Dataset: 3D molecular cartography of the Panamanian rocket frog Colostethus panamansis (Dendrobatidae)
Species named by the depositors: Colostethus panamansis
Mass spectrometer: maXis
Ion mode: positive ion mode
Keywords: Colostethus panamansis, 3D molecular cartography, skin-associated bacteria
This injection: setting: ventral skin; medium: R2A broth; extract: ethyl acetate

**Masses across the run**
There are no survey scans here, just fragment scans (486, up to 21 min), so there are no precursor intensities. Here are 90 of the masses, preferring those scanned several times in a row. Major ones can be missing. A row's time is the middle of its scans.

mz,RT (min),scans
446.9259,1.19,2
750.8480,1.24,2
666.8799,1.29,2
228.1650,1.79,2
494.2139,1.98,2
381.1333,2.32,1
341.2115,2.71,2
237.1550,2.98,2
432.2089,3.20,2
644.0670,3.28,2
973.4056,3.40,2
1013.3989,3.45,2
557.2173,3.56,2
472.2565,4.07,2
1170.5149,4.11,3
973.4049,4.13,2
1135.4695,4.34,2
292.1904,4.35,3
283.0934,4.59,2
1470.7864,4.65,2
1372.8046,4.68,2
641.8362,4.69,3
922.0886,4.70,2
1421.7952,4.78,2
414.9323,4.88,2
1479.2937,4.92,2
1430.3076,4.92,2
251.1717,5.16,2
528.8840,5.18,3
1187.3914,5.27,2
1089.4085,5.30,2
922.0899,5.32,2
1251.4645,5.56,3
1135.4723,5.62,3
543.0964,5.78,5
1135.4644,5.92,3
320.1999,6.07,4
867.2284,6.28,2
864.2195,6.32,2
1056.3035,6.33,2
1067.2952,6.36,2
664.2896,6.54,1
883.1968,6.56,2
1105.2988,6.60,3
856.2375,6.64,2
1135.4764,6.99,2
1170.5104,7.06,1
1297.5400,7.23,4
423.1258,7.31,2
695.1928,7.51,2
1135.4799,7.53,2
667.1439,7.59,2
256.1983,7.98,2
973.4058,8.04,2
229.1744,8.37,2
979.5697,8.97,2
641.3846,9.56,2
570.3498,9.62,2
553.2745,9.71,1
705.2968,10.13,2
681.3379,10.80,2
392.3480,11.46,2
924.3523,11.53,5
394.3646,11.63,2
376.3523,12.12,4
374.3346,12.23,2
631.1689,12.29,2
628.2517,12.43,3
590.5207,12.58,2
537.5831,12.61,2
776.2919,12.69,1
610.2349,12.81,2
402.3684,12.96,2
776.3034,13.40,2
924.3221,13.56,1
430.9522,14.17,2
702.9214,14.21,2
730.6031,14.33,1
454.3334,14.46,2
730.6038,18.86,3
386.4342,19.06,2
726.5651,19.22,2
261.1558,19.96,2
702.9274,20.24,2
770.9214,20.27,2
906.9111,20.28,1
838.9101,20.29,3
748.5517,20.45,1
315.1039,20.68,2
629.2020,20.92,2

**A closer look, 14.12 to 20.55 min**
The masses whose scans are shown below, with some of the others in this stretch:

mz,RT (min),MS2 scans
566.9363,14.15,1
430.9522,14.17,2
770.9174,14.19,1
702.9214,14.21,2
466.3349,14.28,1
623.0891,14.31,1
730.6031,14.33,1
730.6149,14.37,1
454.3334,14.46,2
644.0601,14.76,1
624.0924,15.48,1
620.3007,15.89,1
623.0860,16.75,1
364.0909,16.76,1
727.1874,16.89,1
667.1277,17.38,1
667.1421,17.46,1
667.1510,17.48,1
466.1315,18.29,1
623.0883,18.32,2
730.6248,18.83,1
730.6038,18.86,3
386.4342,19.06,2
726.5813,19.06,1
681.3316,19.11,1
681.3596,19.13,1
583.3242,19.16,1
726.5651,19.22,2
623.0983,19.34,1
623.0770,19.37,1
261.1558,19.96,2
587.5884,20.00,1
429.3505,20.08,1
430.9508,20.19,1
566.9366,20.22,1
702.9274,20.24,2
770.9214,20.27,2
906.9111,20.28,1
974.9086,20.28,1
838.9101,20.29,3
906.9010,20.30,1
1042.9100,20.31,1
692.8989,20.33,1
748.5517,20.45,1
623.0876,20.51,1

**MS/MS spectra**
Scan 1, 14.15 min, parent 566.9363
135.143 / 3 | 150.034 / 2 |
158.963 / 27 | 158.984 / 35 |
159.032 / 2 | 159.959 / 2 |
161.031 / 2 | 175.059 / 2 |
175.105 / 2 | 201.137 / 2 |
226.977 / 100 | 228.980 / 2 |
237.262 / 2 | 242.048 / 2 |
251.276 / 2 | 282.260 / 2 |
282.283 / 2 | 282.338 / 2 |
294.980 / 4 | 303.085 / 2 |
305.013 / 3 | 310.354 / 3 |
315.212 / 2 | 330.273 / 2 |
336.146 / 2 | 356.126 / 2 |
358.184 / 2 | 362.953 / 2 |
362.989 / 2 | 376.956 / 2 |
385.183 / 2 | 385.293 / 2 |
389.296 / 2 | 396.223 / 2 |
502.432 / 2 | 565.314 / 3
Reads as inorganic or metal-containing ion. A better scan would help confirm this. (p = 0.73)

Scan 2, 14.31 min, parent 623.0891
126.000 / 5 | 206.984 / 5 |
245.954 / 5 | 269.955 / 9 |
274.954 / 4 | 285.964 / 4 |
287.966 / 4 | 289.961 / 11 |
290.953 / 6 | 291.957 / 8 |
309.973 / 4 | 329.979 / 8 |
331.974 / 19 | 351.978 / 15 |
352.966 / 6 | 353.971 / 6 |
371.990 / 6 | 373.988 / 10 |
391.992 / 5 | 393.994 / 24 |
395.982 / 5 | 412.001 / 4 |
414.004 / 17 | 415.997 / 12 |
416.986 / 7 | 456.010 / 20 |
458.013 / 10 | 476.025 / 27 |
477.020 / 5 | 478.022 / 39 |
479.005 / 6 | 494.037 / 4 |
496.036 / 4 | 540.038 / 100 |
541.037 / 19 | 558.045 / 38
Formula candidates: C18H29N2O18P2+, score 0.18. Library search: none.

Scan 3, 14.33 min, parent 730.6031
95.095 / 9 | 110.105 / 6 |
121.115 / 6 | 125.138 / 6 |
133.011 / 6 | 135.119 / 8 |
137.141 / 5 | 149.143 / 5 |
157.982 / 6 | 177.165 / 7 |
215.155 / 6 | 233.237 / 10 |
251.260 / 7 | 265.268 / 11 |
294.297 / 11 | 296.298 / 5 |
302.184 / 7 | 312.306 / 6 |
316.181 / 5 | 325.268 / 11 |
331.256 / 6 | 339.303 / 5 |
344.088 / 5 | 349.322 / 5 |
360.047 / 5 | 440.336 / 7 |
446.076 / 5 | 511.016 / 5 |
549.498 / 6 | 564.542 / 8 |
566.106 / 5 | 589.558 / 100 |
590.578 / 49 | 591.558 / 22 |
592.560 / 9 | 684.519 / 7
Formula candidates: C42H85NO6P+, score 0.09. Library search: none.

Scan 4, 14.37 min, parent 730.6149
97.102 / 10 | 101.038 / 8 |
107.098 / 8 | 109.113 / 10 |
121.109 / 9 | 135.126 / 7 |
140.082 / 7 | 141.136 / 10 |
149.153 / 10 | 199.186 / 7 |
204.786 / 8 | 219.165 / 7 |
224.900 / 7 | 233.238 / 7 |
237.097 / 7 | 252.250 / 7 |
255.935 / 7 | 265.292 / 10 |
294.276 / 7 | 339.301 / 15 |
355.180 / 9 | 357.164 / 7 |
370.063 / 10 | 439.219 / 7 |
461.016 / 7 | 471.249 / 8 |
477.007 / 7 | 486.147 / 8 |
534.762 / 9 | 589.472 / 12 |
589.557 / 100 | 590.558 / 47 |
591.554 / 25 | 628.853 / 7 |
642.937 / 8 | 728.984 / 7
Low-mass fragments fit 97.102 C7H13+. Formula candidates: C42H84NO8+, score 0.16. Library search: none.

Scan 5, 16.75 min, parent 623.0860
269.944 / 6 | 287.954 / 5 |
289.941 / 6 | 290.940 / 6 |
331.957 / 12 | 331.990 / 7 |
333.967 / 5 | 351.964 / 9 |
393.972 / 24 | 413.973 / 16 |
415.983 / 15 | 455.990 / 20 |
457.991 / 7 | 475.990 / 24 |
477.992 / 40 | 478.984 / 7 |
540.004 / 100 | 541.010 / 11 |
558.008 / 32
Formula candidates: C22H27N2O15S2+, score 0.16. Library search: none.

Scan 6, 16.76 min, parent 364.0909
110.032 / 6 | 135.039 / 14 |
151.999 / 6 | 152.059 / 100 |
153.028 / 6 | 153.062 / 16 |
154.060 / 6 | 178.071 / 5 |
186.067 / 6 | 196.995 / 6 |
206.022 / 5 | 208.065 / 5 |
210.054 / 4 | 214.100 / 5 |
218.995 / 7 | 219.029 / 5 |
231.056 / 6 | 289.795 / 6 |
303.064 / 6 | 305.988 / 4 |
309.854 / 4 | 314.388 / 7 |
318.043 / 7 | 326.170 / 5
Formula candidates: C12H19N3O8P+, score 0.08. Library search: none.

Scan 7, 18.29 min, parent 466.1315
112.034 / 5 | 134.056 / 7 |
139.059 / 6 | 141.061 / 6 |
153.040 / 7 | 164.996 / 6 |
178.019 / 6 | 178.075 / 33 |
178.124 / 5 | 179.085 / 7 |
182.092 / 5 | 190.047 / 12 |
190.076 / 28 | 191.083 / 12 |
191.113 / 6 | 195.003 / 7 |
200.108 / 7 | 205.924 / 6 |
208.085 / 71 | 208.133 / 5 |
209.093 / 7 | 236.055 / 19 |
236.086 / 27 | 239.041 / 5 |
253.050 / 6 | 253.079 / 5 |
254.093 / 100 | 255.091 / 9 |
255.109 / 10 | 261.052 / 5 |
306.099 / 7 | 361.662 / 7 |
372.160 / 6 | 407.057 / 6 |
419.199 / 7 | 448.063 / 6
Formula candidates: C19H25NNaO11+, score 0.09. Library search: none.

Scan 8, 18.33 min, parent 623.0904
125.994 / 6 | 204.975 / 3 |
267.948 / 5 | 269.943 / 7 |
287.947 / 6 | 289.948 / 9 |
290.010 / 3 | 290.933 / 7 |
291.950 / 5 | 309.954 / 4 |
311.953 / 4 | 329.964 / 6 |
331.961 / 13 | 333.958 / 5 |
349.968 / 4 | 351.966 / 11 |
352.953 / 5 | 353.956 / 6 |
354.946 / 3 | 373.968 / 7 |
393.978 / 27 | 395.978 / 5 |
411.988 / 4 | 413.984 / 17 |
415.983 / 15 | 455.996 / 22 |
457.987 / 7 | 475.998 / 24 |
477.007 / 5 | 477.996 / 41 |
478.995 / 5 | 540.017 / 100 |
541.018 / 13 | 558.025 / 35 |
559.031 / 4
Formula candidates: C18H29N2O18P2+, score 0.18. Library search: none.

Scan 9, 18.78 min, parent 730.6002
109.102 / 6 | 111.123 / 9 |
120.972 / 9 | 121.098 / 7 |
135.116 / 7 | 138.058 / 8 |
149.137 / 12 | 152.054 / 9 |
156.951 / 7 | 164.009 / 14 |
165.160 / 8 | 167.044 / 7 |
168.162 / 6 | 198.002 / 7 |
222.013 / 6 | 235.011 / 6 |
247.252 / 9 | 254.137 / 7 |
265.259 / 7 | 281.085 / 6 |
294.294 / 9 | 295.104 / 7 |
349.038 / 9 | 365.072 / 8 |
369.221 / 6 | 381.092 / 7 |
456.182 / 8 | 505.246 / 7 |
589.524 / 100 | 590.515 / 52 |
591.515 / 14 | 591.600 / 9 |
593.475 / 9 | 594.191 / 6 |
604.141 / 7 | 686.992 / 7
Tentative composition C45H80NO6+. (p = 0.60).
Peak assignments: m/z 109.102 C8H13+; m/z 135.116 C10H15+; m/z 152.054 C4H10NO5+; m/z 198.002 C7H4NO6+; m/z 254.137 C13H20NO4+; m/z 369.221 C27H29O+; m/z 589.524 C38H69O4+ (loss of C7H11NO2); m/z 590.515 C37H68NO4+ (loss of C8H12O2); m/z 593.475 C36H65O6+ (loss of C9H15N)

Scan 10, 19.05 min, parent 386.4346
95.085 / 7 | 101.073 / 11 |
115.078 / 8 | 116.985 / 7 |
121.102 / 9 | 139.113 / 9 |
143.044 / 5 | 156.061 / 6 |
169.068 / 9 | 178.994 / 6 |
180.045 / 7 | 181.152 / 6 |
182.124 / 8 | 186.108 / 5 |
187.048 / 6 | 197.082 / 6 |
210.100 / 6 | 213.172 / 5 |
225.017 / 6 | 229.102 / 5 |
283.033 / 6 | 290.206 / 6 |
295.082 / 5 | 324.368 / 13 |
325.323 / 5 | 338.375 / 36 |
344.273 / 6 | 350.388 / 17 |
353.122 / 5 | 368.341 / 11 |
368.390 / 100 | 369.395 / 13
Low-mass fragments fit 139.113 C9H15O+, 101.073 C4H9N2O+. Formula: undetermined. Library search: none.

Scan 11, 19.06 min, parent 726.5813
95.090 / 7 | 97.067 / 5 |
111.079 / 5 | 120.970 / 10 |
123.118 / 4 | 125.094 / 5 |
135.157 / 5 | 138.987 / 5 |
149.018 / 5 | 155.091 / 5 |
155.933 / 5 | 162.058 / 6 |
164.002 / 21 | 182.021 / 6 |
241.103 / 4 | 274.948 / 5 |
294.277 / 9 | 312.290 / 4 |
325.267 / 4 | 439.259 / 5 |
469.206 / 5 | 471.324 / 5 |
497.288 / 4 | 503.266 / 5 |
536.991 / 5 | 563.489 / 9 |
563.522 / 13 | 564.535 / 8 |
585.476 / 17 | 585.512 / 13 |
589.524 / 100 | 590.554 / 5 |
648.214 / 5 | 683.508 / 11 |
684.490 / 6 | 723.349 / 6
Tentative composition C42H80NO8+. A better scan would help confirm this. (p = 0.80).
Peak assignments: m/z 97.067 C6H9O+; m/z 111.079 C7H11O+; m/z 123.118 C9H15+; m/z 241.103 C19H13+; m/z 294.277 C19H36NO+; m/z 312.290 C19H38NO2+; m/z 563.522 C40H67O+; m/z 564.535 C36H70NO3+ (loss of C6H10O5); m/z 585.476 C34H65O7+ (loss of C8H15NO); m/z 585.512 C35H69O6+ (loss of C7H11NO2); m/z 589.524 C38H69O4+ (loss of C4H11NO4); m/z 590.554 C38H72NO3+ (loss of C4H8O5)

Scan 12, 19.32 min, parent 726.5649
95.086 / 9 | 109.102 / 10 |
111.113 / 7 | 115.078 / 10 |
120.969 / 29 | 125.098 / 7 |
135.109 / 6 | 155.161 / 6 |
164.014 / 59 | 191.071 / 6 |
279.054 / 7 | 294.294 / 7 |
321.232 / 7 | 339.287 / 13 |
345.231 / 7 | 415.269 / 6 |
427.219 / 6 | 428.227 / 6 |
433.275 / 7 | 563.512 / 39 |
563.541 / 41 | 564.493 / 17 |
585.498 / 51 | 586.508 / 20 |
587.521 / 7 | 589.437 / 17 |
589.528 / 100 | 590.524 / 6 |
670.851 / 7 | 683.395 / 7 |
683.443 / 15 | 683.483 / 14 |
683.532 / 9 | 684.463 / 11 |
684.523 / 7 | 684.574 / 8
Low-mass fragments fit 109.102 C8H13+, 95.086 C7H11+. Formula candidates: C45H76NO6+, score 0.11. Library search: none.

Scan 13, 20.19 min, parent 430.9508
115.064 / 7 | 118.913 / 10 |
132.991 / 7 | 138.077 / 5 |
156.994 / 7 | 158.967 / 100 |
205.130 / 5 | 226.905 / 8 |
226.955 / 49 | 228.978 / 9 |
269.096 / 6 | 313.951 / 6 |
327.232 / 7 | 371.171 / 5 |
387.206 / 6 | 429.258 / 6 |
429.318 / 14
Reads as inorganic or metal-containing ion. A better scan would help confirm this. (p = 0.54)

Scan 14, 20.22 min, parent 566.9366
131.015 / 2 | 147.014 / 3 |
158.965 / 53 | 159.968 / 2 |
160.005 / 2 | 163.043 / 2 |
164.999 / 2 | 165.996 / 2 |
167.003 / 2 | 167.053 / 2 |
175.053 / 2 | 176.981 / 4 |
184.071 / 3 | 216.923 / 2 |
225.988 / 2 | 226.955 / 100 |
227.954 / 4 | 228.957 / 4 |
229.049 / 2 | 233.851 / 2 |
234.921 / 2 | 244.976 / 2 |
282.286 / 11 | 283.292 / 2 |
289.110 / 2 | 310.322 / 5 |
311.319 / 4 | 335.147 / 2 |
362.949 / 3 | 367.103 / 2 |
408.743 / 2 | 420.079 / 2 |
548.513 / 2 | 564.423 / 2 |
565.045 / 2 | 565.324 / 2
Reads as inorganic or metal-containing ion. A better scan would help confirm this. (p = 0.53)

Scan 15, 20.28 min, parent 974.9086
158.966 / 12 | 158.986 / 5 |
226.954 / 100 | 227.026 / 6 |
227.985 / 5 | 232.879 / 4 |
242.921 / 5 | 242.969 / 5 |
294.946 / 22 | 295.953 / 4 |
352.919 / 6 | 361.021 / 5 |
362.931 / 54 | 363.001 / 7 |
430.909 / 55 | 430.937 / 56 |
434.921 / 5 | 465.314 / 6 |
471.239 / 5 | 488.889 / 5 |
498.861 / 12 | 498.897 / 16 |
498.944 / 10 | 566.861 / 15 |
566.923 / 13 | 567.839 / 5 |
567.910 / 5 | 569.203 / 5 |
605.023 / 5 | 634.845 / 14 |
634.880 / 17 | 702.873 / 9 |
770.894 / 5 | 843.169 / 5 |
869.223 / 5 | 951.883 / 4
Tentative composition C62H120NO6+. A better scan would help confirm this. Much of the strong signal is not assigned to this ion.

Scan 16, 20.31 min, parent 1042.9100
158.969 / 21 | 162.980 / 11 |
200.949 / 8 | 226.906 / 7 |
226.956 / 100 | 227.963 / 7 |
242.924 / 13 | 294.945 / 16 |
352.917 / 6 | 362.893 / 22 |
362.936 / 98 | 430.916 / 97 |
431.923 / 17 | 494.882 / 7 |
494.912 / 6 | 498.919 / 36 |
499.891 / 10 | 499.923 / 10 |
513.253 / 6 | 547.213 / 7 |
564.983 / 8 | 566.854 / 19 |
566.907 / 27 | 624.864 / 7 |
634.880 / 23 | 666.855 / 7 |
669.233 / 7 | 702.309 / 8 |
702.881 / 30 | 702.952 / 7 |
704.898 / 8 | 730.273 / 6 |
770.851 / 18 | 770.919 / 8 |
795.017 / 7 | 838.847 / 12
Tentative composition C63H121NNaO8+. This ion alone may not settle the call. Much of the strong signal is not assigned to this ion.

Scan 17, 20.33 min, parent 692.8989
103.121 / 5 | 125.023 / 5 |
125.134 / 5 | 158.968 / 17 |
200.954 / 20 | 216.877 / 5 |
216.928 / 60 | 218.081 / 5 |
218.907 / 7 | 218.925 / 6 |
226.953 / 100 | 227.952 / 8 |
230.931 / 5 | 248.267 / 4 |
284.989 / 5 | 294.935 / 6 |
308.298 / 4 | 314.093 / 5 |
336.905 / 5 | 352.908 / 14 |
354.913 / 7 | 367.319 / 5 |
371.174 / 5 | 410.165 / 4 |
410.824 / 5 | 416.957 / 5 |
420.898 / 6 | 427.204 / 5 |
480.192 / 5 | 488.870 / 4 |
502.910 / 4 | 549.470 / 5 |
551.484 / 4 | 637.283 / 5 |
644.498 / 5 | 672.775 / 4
Reads as inorganic or metal-containing ion. A better scan would help confirm this. (p = 0.56)

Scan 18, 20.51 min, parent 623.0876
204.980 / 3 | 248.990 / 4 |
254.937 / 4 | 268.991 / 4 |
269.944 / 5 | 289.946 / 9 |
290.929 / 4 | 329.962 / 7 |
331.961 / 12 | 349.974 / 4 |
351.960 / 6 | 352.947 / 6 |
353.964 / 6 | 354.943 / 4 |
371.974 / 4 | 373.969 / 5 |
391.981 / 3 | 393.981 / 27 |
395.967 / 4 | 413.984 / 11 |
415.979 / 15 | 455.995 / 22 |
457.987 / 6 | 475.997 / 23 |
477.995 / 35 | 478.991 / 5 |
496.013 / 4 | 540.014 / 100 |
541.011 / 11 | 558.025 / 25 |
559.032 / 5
Formula candidates: C18H29N2O18P2+, score 0.10. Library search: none.

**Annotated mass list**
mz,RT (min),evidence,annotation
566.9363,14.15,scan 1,probably an inorganic or metal-containing ion
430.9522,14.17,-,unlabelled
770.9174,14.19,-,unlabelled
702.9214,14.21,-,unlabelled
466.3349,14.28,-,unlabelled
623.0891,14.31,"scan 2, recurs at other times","unlabelled (perhaps background, or a peak's tail)"
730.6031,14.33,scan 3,unlabelled
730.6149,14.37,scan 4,unlabelled
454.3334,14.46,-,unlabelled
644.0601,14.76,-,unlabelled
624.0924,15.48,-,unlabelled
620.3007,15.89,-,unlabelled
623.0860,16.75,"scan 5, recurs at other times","unlabelled (perhaps background, or a peak's tail)"
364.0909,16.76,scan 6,unlabelled
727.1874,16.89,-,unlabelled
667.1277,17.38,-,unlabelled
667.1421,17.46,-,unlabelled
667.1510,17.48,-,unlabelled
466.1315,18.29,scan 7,unlabelled
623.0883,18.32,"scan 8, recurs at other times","unlabelled (perhaps background, or a peak's tail)"
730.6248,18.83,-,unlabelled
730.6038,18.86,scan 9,tentatively C45H80NO6+
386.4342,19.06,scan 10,unlabelled
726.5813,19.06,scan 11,tentatively C42H80NO8+
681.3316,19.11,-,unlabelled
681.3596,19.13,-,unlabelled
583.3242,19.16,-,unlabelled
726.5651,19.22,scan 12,unlabelled
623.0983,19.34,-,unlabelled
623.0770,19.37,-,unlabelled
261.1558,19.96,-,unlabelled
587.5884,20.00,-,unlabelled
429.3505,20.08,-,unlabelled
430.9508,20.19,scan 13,probably an inorganic or metal-containing ion
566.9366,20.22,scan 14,probably an inorganic or metal-containing ion
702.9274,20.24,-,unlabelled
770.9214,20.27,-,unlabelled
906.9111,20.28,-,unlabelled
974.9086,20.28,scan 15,tentatively C62H120NO6+ (the spectrum may be mixed)
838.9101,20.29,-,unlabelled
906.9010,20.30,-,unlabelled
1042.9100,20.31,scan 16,tentatively C63H121NNaO8+ (the spectrum may be mixed)
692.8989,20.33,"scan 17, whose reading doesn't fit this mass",unlabelled
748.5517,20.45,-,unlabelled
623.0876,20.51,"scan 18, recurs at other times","unlabelled (perhaps background, or a peak's tail)"